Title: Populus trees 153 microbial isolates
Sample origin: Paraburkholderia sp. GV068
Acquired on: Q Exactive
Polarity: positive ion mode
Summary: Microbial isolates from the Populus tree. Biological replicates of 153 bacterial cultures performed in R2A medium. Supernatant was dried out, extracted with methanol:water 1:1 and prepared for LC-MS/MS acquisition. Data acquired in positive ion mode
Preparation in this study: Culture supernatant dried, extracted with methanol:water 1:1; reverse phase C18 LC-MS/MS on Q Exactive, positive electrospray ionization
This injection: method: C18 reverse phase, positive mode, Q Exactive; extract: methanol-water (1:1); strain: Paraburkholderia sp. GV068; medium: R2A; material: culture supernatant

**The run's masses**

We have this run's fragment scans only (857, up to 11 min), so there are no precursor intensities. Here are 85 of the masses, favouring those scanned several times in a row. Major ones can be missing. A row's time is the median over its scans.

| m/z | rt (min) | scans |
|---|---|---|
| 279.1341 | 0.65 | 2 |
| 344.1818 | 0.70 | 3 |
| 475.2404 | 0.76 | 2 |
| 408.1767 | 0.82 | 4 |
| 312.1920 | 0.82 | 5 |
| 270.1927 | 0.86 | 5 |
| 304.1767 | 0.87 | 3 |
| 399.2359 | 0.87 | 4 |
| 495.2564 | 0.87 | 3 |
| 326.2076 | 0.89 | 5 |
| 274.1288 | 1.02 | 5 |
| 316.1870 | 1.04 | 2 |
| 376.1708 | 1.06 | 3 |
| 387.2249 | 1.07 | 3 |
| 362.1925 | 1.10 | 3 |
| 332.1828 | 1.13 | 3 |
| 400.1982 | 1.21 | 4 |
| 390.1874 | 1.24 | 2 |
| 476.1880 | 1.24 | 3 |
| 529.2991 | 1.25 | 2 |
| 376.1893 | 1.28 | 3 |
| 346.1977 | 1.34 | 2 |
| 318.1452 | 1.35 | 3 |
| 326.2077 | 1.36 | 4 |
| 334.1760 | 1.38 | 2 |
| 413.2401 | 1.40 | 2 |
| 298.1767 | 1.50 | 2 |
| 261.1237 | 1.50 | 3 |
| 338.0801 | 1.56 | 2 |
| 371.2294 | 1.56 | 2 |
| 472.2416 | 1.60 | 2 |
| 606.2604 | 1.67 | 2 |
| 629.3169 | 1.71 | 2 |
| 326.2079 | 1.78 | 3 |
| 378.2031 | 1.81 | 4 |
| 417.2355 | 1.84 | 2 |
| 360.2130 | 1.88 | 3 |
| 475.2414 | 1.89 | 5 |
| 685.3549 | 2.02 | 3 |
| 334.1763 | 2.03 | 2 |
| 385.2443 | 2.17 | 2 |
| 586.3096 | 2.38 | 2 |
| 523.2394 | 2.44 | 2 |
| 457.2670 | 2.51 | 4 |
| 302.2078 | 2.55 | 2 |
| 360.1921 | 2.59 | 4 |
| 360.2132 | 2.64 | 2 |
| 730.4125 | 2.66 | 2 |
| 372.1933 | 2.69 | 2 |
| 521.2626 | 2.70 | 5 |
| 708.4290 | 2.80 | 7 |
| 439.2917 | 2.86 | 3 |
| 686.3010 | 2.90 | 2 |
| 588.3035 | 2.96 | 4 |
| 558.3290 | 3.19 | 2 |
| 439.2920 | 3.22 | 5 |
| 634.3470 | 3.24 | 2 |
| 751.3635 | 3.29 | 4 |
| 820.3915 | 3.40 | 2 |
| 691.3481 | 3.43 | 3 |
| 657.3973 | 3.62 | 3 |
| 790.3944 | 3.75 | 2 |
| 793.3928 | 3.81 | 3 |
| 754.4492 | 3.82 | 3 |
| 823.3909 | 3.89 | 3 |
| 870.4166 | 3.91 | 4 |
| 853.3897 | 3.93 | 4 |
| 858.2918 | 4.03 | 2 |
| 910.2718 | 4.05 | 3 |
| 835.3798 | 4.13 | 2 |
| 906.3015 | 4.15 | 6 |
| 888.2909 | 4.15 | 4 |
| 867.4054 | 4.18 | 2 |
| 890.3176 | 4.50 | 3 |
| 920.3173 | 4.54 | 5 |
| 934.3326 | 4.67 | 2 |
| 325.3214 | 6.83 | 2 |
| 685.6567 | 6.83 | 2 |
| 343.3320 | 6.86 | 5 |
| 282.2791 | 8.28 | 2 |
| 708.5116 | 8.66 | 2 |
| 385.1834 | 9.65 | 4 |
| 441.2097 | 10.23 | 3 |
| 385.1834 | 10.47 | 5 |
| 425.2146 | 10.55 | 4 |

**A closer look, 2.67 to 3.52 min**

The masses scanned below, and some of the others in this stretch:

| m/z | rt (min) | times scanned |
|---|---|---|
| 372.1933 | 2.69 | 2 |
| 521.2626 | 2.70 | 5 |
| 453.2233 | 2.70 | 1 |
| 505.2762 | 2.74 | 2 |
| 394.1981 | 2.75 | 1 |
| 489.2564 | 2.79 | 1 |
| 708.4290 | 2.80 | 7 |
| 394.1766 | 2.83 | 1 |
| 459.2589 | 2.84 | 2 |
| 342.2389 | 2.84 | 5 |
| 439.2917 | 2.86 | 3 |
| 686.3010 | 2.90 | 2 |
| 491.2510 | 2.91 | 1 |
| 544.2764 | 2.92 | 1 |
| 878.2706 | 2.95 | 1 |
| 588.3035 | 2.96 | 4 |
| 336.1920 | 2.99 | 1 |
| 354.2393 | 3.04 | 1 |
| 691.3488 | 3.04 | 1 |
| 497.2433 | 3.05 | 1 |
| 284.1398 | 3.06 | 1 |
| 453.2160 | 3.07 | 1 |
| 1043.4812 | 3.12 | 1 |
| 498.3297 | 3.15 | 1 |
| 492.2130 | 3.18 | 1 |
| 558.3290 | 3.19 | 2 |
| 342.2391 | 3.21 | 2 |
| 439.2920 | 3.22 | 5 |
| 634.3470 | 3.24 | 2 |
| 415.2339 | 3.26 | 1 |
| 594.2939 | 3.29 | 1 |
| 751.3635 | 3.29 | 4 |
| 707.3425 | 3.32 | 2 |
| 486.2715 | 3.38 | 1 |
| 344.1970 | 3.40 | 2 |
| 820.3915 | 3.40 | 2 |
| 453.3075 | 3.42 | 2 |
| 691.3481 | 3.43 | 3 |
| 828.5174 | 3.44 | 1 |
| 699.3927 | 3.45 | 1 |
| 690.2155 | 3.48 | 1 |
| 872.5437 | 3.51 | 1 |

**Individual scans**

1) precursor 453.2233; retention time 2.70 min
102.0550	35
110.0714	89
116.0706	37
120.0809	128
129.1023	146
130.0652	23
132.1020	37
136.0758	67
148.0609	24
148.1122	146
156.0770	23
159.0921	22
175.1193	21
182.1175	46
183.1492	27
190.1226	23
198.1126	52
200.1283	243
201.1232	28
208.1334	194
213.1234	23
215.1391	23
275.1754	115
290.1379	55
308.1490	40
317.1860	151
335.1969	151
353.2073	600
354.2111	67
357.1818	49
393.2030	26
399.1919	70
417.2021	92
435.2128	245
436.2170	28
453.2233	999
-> Likely formula C22H32N2O8 ([M+H]+, ion C22H33N2O8+). Estimated probability 0.83.
Assigned peaks: 453.2233 C22H33N2O8+ (precursor); 435.2128 C22H31N2O7+; 417.2021 C22H29N2O6+; 399.1919 C22H27N2O5+; 393.2030 C20H29N2O6+; 357.1818 C20H25N2O4+; 353.2073 C18H29N2O5+; 335.1969 C18H27N2O4+; 317.1860 C18H25N2O3+; 308.1490 C16H22NO5+; 290.1379 C16H20NO4+; 275.1754 C16H23N2O2+; 208.1334 C12H18NO2+; 201.1232 C9H17N2O3+; 200.1283 C10H18NO3+; 198.1126 C10H16NO3+; 183.1492 C10H19N2O+; 182.1175 C10H16NO2+; 148.1122 C10H14N+; 136.0758 C8H10NO+; 132.1020 C6H14NO2+; 116.0706 C5H10NO2+; 102.0550 C4H8NO2+

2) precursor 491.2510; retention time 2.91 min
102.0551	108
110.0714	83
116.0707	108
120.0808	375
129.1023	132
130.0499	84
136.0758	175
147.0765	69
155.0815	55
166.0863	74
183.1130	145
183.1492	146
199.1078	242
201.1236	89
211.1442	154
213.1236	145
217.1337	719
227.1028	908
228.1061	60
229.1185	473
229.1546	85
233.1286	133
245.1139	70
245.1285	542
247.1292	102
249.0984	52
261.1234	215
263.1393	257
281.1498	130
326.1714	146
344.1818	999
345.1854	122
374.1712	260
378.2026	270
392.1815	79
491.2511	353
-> Likely formula C24H34N4O7 ([M+H]+, ion C24H35N4O7+). Estimated probability 0.96.
Assigned peaks: 491.2511 C24H35N4O7+ (precursor); 392.1815 C19H26N3O6+; 378.2026 C19H28N3O5+; 374.1712 C19H24N3O5+; 344.1818 C15H26N3O6+; 326.1714 C15H24N3O5+; 281.1498 C14H21N2O4+; 263.1393 C14H19N2O3+; 261.1234 C14H17N2O3+; 249.0984 C11H13N4O3+; 247.1292 C10H19N2O5+; 245.1285 C14H17N2O2+; 245.1139 C10H17N2O5+; 233.1286 C13H17N2O2+; 229.1546 C11H21N2O3+; 229.1185 C10H17N2O4+; 227.1028 C10H15N2O4+; 217.1337 C13H17N2O+; 213.1236 C10H17N2O3+; 211.1442 C11H19N2O2+; 201.1236 C9H17N2O3+; 199.1078 C9H15N2O3+; 183.1492 C10H19N2O+; 183.1130 C9H15N2O2+; 166.0863 C9H12NO2+; 155.0815 C7H11N2O2+; 147.0765 C5H11N2O3+; 136.0758 C8H10NO+; 130.0499 C5H8NO3+; 116.0707 C5H10NO2+; 110.0714 C5H8N3+; 102.0551 C4H8NO2+

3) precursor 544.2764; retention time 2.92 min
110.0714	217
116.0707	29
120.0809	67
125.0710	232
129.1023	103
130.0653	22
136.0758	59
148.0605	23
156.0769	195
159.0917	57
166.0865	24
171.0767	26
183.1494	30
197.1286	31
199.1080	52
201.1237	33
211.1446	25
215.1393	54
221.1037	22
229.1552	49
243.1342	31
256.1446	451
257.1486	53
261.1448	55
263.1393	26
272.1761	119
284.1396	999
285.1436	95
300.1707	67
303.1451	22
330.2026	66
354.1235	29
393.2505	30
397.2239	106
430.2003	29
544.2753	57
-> Likely formula C27H37N5O7 ([M+H]+, ion C27H38N5O7+). Estimated probability 0.99.
Assigned peaks: 544.2753 C27H38N5O7+ (precursor); 330.2026 C15H28N3O5+; 300.1707 C17H22N3O2+; 284.1396 C16H18N3O2+; 272.1761 C16H22N3O+; 261.1448 C11H21N2O5+; 256.1446 C15H18N3O+; 229.1552 C11H21N2O3+; 215.1393 C10H19N2O3+; 199.1080 C9H15N2O3+; 159.0917 C10H11N2+; 156.0769 C6H10N3O2+; 136.0758 C8H10NO+; 125.0710 C6H9N2O+; 110.0714 C5H8N3+

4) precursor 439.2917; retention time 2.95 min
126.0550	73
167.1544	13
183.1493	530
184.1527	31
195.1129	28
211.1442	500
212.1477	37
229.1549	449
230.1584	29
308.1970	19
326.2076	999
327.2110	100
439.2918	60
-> Likely formula C22H38N4O5 ([M+H]+, ion C22H39N4O5+). Estimated probability 1.00. Likely class: Polypeptides.
Ranked candidates for C22H38N4O5 [M+H]+: CC(C)CC(N)C(=O)N1CCCC1C(=O)N1CCCC1C(=O)NC(CC(C)C)C(=O)O (0.09); CCC(C)C(N)C(=O)N1CCCC1C(=O)N1CCCC1C(=O)NC(CC(C)C)C(=O)O (in silico) (0.07); CCC(C)C(NC(=O)C1CCCN1C(=O)C1CCCN1C(=O)C(N)CC(C)C)C(=O)O (in silico) (0.04); CCC(C)C(N)C(=O)N1CCCC1C(=O)N1CCCC1C(=O)NC(C(=O)O)C(C)CC (in silico) (0.04); none of these (0.76)
Assigned peaks: 439.2918 C22H39N4O5+ (precursor); 326.2076 C16H28N3O4+; 229.1549 C11H21N2O3+; 211.1442 C11H19N2O2+; 183.1493 C10H19N2O+; 126.0550 C6H8NO2+

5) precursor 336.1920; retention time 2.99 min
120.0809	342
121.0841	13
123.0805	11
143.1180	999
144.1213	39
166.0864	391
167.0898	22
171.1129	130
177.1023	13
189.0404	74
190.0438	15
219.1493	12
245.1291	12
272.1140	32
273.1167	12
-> Likely formula C17H25N3O4 ([M+H]+, ion C17H26N3O4+). Estimated probability 0.97.
Ranked candidates for C17H25N3O4 [M+H]+: Gly-Leu-Phe, CC(C)CC(NC(=O)CN)C(=O)NC(Cc1ccccc1)C(=O)O (0.16); Leu-Gly-Phe, CC(C)CC(N)C(=O)NCC(=O)NC(Cc1ccccc1)C(=O)O (0.05); Val-Ala-Phe, CC(NC(=O)C(N)C(C)C)C(=O)NC(Cc1ccccc1)C(=O)O (0.04); none of these (0.75)
Assigned peaks: 171.1129 C8H15N2O2+; 166.0864 C9H12NO2+; 143.1180 C7H15N2O+

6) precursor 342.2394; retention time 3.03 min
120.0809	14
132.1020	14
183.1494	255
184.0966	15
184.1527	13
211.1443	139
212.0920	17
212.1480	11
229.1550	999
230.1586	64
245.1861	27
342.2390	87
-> diprotin A, CCC(C)C(N)C(=O)N1CCCC1C(=O)NC(C(=O)O)C(C)CC or a close isomer (C17H31N3O4, [M+H]+). Estimated probability 0.97.
Ranked candidates for C17H31N3O4 [M+H]+: diprotin A, CCC(C)C(N)C(=O)N1CCCC1C(=O)NC(C(=O)O)C(C)CC (0.20); Leu-Pro-Ile, CCC(C)C(NC(=O)C1CCCN1C(=O)C(N)CC(C)C)C(=O)O (0.07); Ile-Pro-Leu, CCC(C)C(N)C(=O)N1CCCC1C(=O)NC(CC(C)C)C(=O)O (0.06); Leu-Pro-Leu, CC(C)CC(N)C(=O)N1CCCC1C(=O)NC(CC(C)C)C(=O)O (0.05); none of these (0.62)
Assigned peaks: 342.2390 C17H32N3O4+ (precursor); 229.1550 C11H21N2O3+; 211.1443 C11H19N2O2+; 183.1494 C10H19N2O+

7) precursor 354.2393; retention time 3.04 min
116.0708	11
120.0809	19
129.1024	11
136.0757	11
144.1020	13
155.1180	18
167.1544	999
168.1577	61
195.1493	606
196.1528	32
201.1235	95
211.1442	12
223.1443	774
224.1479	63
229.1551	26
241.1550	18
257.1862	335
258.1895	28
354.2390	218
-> Likely formula C18H31N3O4 ([M+H]+, ion C18H32N3O4+). Estimated probability 0.92. Likely class: Carboxylic acids and derivatives.
Assigned peaks: 354.2390 C18H32N3O4+ (precursor); 257.1862 C13H25N2O3+; 223.1443 C12H19N2O2+; 201.1235 C9H17N2O3+; 195.1493 C11H19N2O+; 167.1544 C10H19N2+

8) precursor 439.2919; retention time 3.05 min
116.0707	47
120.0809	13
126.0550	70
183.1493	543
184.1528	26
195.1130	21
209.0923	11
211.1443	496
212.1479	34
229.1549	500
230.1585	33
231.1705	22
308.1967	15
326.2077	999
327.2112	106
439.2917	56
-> Likely formula C22H38N4O5 ([M+H]+, ion C22H39N4O5+). Estimated probability 1.00.
Ranked candidates for C22H38N4O5 [M+H]+: CC(C)CC(N)C(=O)N1CCCC1C(=O)N1CCCC1C(=O)NC(CC(C)C)C(=O)O (0.09); CCC(C)C(N)C(=O)N1CCCC1C(=O)N1CCCC1C(=O)NC(CC(C)C)C(=O)O (in silico) (0.07); CCC(C)C(NC(=O)C1CCCN1C(=O)C1CCCN1C(=O)C(N)CC(C)C)C(=O)O (in silico) (0.04); CCC(C)C(N)C(=O)N1CCCC1C(=O)N1CCCC1C(=O)NC(C(=O)O)C(C)CC (in silico) (0.04); none of these (0.76)
Assigned peaks: 439.2917 C22H39N4O5+ (precursor); 326.2077 C16H28N3O4+; 229.1549 C11H21N2O3+; 211.1443 C11H19N2O2+; 183.1493 C10H19N2O+; 126.0550 C6H8NO2+; 116.0707 C5H10NO2+

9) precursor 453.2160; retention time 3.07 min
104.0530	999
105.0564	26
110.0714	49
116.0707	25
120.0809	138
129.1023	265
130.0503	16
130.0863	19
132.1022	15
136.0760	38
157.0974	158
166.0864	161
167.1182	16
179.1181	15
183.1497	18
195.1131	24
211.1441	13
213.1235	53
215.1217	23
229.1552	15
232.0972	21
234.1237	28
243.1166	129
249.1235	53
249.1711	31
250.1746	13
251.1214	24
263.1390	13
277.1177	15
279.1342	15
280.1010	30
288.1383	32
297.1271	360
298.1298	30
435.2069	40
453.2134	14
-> Likely formula C21H32N4O5S ([M+H]+, ion C21H33N4O5S+). Estimated probability 1.00. Likely class: Polypeptides.
Assigned peaks: 453.2134 C21H33N4O5S+ (precursor); 297.1271 C14H21N2O3S+; 249.1235 C13H17N2O3+; 213.1235 C10H17N2O3+; 166.0864 C9H12NO2+; 157.0974 C7H13N2O2+; 110.0714 C5H8N3+; 104.0530 C4H10NS+

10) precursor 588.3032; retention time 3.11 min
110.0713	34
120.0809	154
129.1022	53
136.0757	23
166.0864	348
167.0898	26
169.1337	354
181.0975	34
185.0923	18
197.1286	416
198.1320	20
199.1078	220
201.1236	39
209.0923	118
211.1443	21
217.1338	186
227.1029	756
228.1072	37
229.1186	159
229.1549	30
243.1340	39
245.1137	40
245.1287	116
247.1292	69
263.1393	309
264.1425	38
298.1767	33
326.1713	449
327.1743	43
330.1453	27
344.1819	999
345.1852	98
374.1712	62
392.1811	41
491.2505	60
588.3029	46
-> Likely formula C29H41N5O8 ([M+H]+, ion C29H42N5O8+). Estimated probability 1.00.
Assigned peaks: 588.3029 C29H42N5O8+ (precursor); 491.2505 C24H35N4O7+; 392.1811 C19H26N3O6+; 374.1712 C19H24N3O5+; 344.1819 C15H26N3O6+; 326.1713 C15H24N3O5+; 263.1393 C14H19N2O3+; 247.1292 C10H19N2O5+; 245.1287 C14H17N2O2+; 229.1186 C10H17N2O4+; 227.1029 C10H15N2O4+; 217.1338 C13H17N2O+; 209.0923 C10H13N2O3+; 199.1078 C9H15N2O3+; 197.1286 C10H17N2O2+; 169.1337 C9H17N2O+; 166.0864 C9H12NO2+

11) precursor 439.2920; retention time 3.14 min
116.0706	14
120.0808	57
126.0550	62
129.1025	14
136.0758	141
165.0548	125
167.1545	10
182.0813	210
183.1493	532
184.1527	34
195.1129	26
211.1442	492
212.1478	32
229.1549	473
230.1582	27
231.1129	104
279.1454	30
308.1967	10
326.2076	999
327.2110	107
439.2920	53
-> Likely formula C22H38N4O5 ([M+H]+, ion C22H39N4O5+). Estimated probability 0.98. Likely class: Polypeptides.
Ranked candidates for C22H38N4O5 [M+H]+: CC(C)CC(N)C(=O)N1CCCC1C(=O)N1CCCC1C(=O)NC(CC(C)C)C(=O)O (0.09); CCC(C)C(N)C(=O)N1CCCC1C(=O)N1CCCC1C(=O)NC(CC(C)C)C(=O)O (in silico) (0.07); CCC(C)C(NC(=O)C1CCCN1C(=O)C1CCCN1C(=O)C(N)CC(C)C)C(=O)O (in silico) (0.04); CCC(C)C(N)C(=O)N1CCCC1C(=O)N1CCCC1C(=O)NC(C(=O)O)C(C)CC (in silico) (0.04); none of these (0.76)
Assigned peaks: 439.2920 C22H39N4O5+ (precursor); 326.2076 C16H28N3O4+; 231.1129 C13H15N2O2+; 229.1549 C11H21N2O3+; 211.1442 C11H19N2O2+; 183.1493 C10H19N2O+; 182.0813 C9H12NO3+; 165.0548 C9H9O3+; 136.0758 C8H10NO+; 126.0550 C6H8NO2+

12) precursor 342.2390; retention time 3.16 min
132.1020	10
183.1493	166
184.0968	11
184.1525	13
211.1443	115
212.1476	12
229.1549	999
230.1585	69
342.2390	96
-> diprotin A, CCC(C)C(N)C(=O)N1CCCC1C(=O)NC(C(=O)O)C(C)CC or a close isomer (C17H31N3O4, [M+H]+). Estimated probability 0.98. Likely class: Carboxylic acids and derivatives.
Ranked candidates for C17H31N3O4 [M+H]+: diprotin A, CCC(C)C(N)C(=O)N1CCCC1C(=O)NC(C(=O)O)C(C)CC (0.20); Leu-Pro-Ile, CCC(C)C(NC(=O)C1CCCN1C(=O)C(N)CC(C)C)C(=O)O (0.07); Ile-Pro-Leu, CCC(C)C(N)C(=O)N1CCCC1C(=O)NC(CC(C)C)C(=O)O (0.06); Leu-Pro-Leu, CC(C)CC(N)C(=O)N1CCCC1C(=O)NC(CC(C)C)C(=O)O (0.05); none of these (0.62)
Assigned peaks: 342.2390 C17H32N3O4+ (precursor); 229.1549 C11H21N2O3+; 211.1443 C11H19N2O2+; 183.1493 C10H19N2O+

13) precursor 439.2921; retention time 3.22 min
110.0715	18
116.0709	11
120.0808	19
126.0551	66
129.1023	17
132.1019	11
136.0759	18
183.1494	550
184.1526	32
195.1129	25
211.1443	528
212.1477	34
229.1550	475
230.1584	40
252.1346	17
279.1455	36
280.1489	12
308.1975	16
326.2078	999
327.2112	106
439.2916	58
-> Likely formula C22H38N4O5 ([M+H]+, ion C22H39N4O5+). Estimated probability 1.00.
Ranked candidates for C22H38N4O5 [M+H]+: CC(C)CC(N)C(=O)N1CCCC1C(=O)N1CCCC1C(=O)NC(CC(C)C)C(=O)O (0.09); CCC(C)C(N)C(=O)N1CCCC1C(=O)N1CCCC1C(=O)NC(CC(C)C)C(=O)O (in silico) (0.07); CCC(C)C(NC(=O)C1CCCN1C(=O)C1CCCN1C(=O)C(N)CC(C)C)C(=O)O (in silico) (0.04); CCC(C)C(N)C(=O)N1CCCC1C(=O)N1CCCC1C(=O)NC(C(=O)O)C(C)CC (in silico) (0.04); none of these (0.76)
Assigned peaks: 439.2916 C22H39N4O5+ (precursor); 326.2078 C16H28N3O4+; 229.1550 C11H21N2O3+; 211.1443 C11H19N2O2+; 183.1494 C10H19N2O+; 126.0551 C6H8NO2+

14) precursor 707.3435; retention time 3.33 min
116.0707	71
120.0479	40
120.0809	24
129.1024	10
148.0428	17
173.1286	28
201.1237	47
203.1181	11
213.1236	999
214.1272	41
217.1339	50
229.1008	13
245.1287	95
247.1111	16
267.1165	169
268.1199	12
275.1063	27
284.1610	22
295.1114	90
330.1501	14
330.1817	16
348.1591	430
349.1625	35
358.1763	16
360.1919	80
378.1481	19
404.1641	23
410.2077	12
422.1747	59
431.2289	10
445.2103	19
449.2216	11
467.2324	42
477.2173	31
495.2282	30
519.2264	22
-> Likely formula C33H50N6O9S ([M+H]+, ion C33H51N6O9S+). Estimated probability 0.90.
Ranked candidates for C33H50N6O9S [M+H]+: CC(C)C(NC(=O)C(N)C(C)O)C(=O)NC(CCS(C)=O)C(=O)NC(Cc1ccccc1)C(=O)N1CCCC1C(=O)N1CCCC1C(=O)O (in silico) (0.11); none of these (0.89)
Assigned peaks: 422.1747 C20H28N3O5S+; 245.1287 C14H17N2O2+; 217.1339 C13H17N2O+; 213.1236 C10H17N2O3+; 201.1237 C9H17N2O3+; 116.0707 C5H10NO2+

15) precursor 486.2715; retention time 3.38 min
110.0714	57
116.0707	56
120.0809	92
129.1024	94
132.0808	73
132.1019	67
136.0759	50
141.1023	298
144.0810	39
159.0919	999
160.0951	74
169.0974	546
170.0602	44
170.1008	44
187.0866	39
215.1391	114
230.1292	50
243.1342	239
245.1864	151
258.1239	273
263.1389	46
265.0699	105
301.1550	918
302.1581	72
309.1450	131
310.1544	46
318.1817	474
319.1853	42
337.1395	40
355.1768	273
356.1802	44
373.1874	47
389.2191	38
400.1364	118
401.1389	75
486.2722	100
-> Likely formula C25H35N5O5 ([M+H]+, ion C25H36N5O5+). Estimated probability 1.00. Likely class: Polypeptides.
Assigned peaks: 486.2722 C25H36N5O5+ (precursor); 373.1874 C19H25N4O4+; 355.1768 C19H23N4O3+; 318.1817 C17H24N3O3+; 310.1544 C18H20N3O2+; 309.1450 C15H21N2O5+; 301.1550 C17H21N2O3+; 265.0699 C11H11N3O5+•; 263.1389 C14H19N2O3+; 258.1239 C14H16N3O2+; 245.1864 C12H25N2O3+; 243.1342 C11H19N2O4+; 230.1292 C13H16N3O+; 215.1391 C10H19N2O3+; 170.0602 C11H8NO+; 169.0974 C8H13N2O2+; 159.0919 C10H11N2+; 141.1023 C7H13N2O+; 136.0759 C8H10NO+; 132.1019 C6H14NO2+; 132.0808 C9H10N+; 116.0707 C5H10NO2+; 110.0714 C5H8N3+

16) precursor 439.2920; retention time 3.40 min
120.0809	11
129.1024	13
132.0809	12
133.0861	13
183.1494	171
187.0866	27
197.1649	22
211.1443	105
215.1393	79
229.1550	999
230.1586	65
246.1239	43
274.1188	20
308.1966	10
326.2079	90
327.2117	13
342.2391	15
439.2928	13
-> Likely formula C22H38N4O5 ([M+H]+, ion C22H39N4O5+). Estimated probability 0.95. Likely class: Polypeptides.
Ranked candidates for C22H38N4O5 [M+H]+: CC(C)CC(N)C(=O)N1CCCC1C(=O)N1CCCC1C(=O)NC(CC(C)C)C(=O)O (0.13); CCC(C)C(N)C(=O)N1CCCC1C(=O)N1CCCC1C(=O)NC(CC(C)C)C(=O)O (in silico) (0.06); CCC(C)C(N)C(=O)N1CCCC1C(=O)N1CCCC1C(=O)NC(C(=O)O)C(C)CC (in silico) (0.05); CCC(C)C(NC(=O)C1CCCN1C(=O)C1CCCN1C(=O)C(N)CC(C)C)C(=O)O (in silico) (0.04); none of these (0.72)
Assigned peaks: 439.2928 C22H39N4O5+ (precursor); 326.2079 C16H28N3O4+; 229.1550 C11H21N2O3+; 215.1393 C10H19N2O3+; 211.1443 C11H19N2O2+; 183.1494 C10H19N2O+

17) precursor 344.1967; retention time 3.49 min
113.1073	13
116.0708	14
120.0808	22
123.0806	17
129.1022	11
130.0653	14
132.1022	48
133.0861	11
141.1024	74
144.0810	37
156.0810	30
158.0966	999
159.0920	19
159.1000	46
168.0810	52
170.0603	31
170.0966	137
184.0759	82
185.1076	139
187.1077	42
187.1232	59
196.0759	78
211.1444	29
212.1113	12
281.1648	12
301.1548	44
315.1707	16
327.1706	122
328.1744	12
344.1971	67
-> Likely formula C19H25N3O3 ([M+H]+, ion C19H26N3O3+). Estimated probability 1.00. Likely class: Carboxylic acids and derivatives.
Ranked candidates for C19H25N3O3 [M+H]+: CCC(C)C(NC(=O)C1Cc2c([nH]c3ccccc23)C(C)N1)C(=O)O (in silico) (0.11); CC(C)CC(NC(=O)C1Cc2c([nH]c3ccccc23)C(C)N1)C(=O)O (in silico) (0.03); none of these (0.86)
Assigned peaks: 344.1971 C19H26N3O3+ (precursor); 327.1706 C19H23N2O3+; 301.1548 C17H21N2O3+; 196.0759 C13H10NO+; 187.1232 C12H15N2+; 187.1077 C8H15N2O3+; 185.1076 C12H13N2+; 184.0759 C12H10NO+; 170.0966 C12H12N+; 168.0810 C12H10N+; 158.0966 C11H12N+; 141.1024 C7H13N2O+; 132.1022 C6H14NO2+

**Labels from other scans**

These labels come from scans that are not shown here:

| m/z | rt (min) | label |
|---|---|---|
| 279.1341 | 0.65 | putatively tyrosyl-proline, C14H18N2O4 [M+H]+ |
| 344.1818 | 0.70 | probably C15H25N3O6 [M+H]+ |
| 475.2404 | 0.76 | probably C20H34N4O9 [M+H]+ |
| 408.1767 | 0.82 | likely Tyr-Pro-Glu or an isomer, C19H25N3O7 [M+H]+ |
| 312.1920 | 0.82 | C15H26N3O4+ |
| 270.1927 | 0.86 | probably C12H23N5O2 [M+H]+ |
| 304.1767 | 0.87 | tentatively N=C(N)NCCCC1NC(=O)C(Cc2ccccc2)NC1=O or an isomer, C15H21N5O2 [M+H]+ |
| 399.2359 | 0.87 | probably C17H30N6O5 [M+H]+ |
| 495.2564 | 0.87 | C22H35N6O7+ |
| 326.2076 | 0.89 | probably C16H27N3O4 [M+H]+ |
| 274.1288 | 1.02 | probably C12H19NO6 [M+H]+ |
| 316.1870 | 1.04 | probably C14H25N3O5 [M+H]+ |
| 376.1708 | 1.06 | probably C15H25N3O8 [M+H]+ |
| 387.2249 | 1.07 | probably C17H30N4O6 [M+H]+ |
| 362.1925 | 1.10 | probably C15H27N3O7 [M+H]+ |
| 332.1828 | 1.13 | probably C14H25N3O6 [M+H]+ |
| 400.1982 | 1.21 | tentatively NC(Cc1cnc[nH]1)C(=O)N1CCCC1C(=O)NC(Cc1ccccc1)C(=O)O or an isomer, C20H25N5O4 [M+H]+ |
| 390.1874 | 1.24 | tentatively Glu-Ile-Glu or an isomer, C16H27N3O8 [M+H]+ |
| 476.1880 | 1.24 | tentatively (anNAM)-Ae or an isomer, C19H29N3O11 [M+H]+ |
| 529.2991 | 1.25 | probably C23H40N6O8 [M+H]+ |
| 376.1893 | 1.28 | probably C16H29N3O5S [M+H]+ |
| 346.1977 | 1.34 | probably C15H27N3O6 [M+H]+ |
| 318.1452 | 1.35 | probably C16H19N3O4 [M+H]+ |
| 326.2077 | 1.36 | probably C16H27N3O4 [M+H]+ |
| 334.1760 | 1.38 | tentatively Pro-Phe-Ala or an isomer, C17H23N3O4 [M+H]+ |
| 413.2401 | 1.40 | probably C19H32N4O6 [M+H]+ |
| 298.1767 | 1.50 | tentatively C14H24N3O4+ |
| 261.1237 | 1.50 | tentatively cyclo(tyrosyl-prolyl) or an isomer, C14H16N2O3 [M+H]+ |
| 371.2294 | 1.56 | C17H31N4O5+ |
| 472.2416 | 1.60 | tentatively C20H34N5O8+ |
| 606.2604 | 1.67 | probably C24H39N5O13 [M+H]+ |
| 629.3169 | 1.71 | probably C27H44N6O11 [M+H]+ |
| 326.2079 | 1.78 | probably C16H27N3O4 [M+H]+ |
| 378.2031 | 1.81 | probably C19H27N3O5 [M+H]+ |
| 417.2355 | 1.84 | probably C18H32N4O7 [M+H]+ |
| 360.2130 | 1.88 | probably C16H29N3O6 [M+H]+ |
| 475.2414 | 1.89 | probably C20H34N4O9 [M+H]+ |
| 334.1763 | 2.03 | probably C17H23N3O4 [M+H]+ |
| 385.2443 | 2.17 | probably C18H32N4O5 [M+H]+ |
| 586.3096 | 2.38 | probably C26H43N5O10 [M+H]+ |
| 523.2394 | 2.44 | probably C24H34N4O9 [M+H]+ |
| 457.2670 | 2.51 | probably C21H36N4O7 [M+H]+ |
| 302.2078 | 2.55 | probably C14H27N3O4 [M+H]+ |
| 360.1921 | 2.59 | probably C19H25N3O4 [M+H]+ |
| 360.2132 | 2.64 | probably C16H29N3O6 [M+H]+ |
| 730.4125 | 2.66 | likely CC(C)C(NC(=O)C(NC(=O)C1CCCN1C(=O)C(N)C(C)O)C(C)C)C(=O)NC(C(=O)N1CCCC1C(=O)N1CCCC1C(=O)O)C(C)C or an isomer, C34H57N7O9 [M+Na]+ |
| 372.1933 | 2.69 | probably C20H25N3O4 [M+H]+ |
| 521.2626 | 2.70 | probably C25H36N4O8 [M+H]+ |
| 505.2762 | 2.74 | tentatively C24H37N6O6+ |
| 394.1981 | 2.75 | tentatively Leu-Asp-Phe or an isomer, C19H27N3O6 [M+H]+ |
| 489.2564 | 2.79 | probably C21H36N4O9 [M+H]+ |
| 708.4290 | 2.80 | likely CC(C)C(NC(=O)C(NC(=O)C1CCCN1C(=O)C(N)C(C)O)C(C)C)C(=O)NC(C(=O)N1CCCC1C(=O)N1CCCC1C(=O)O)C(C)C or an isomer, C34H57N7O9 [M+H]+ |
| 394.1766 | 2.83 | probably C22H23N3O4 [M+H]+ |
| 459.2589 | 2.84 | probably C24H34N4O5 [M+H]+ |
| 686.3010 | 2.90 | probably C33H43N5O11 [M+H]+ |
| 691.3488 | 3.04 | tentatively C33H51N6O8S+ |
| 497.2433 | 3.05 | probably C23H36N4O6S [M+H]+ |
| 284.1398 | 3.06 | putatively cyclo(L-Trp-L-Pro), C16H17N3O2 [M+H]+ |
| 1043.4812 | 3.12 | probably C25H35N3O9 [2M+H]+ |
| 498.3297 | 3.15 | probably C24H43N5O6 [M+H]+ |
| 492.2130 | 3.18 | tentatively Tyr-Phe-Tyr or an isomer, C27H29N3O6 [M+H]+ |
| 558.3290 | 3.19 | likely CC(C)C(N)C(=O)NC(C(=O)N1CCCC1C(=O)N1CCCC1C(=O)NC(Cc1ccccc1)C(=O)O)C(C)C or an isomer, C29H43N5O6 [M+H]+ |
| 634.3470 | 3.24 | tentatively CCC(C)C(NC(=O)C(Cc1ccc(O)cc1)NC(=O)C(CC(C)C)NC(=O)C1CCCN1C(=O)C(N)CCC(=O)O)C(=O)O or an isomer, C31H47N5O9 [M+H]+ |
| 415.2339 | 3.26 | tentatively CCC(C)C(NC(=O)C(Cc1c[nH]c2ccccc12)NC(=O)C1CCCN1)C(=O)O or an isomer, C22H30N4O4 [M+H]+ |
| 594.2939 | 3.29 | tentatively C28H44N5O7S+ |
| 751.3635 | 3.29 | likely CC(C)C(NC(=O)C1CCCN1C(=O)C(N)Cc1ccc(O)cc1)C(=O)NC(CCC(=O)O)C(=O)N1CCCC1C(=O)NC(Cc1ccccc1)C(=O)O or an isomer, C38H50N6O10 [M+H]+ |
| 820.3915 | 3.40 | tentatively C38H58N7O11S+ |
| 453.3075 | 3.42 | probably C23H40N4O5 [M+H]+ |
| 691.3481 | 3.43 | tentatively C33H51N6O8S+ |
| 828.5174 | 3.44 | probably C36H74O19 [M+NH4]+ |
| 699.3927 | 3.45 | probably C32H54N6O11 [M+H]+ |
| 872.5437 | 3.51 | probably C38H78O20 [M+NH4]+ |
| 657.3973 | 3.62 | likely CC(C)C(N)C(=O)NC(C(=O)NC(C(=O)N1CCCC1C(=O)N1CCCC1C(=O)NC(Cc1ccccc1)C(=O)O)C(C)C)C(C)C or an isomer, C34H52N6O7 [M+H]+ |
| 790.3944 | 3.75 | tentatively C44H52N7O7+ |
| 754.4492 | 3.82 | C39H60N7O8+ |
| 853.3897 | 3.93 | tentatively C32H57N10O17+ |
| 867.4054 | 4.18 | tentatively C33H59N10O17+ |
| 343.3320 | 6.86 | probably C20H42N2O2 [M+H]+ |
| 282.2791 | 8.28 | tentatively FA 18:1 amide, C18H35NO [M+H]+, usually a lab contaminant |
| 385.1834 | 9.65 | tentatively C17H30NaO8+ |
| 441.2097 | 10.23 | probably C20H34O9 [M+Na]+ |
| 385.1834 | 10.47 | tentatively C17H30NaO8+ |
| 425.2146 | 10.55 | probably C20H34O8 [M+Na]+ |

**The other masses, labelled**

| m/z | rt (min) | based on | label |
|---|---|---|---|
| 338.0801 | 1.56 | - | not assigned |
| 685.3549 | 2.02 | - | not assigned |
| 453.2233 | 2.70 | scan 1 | probably C22H32N2O8 [M+H]+ |
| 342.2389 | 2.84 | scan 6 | diprotin A or an isomer, C17H31N3O4 [M+H]+ |
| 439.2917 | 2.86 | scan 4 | probably C22H38N4O5 [M+H]+ |
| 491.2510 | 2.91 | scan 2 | probably C24H34N4O7 [M+H]+ |
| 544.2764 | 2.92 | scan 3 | probably C27H37N5O7 [M+H]+ |
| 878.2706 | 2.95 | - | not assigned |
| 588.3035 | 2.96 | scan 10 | probably C29H41N5O8 [M+H]+ |
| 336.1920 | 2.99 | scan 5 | probably C17H25N3O4 [M+H]+ |
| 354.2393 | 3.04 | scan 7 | probably C18H31N3O4 [M+H]+ |
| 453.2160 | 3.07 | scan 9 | probably C21H32N4O5S [M+H]+ |
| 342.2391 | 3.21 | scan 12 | diprotin A or an isomer, C17H31N3O4 [M+H]+ |
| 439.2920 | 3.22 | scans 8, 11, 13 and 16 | probably C22H38N4O5 [M+H]+ |
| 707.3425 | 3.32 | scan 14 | probably C33H50N6O9S [M+H]+ |
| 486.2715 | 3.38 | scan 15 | probably C25H35N5O5 [M+H]+ |
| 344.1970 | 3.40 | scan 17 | probably C19H25N3O3 [M+H]+ |
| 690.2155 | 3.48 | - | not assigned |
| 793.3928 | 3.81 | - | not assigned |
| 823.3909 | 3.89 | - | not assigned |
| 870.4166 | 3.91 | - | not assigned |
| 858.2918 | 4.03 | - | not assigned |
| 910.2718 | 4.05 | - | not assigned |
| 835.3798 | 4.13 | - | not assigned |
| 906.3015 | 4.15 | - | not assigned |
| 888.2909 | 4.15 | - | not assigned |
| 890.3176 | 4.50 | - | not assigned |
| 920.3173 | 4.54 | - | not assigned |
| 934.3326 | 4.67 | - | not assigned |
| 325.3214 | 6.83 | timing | probably [M+H-H2O]+ of the molecule that gives 343.3320 (C20H42N2O2) |
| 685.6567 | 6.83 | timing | probably [2M+H]+ of the molecule that gives 343.3320 (C20H42N2O2) |
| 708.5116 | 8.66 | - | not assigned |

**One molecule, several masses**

- At 6.86 min, 3 masses probably come from one molecule, C20H42N2O2: 343.3320 [M+H]+, 325.3214 [M+H-H2O]+ and 685.6567 [2M+H]+.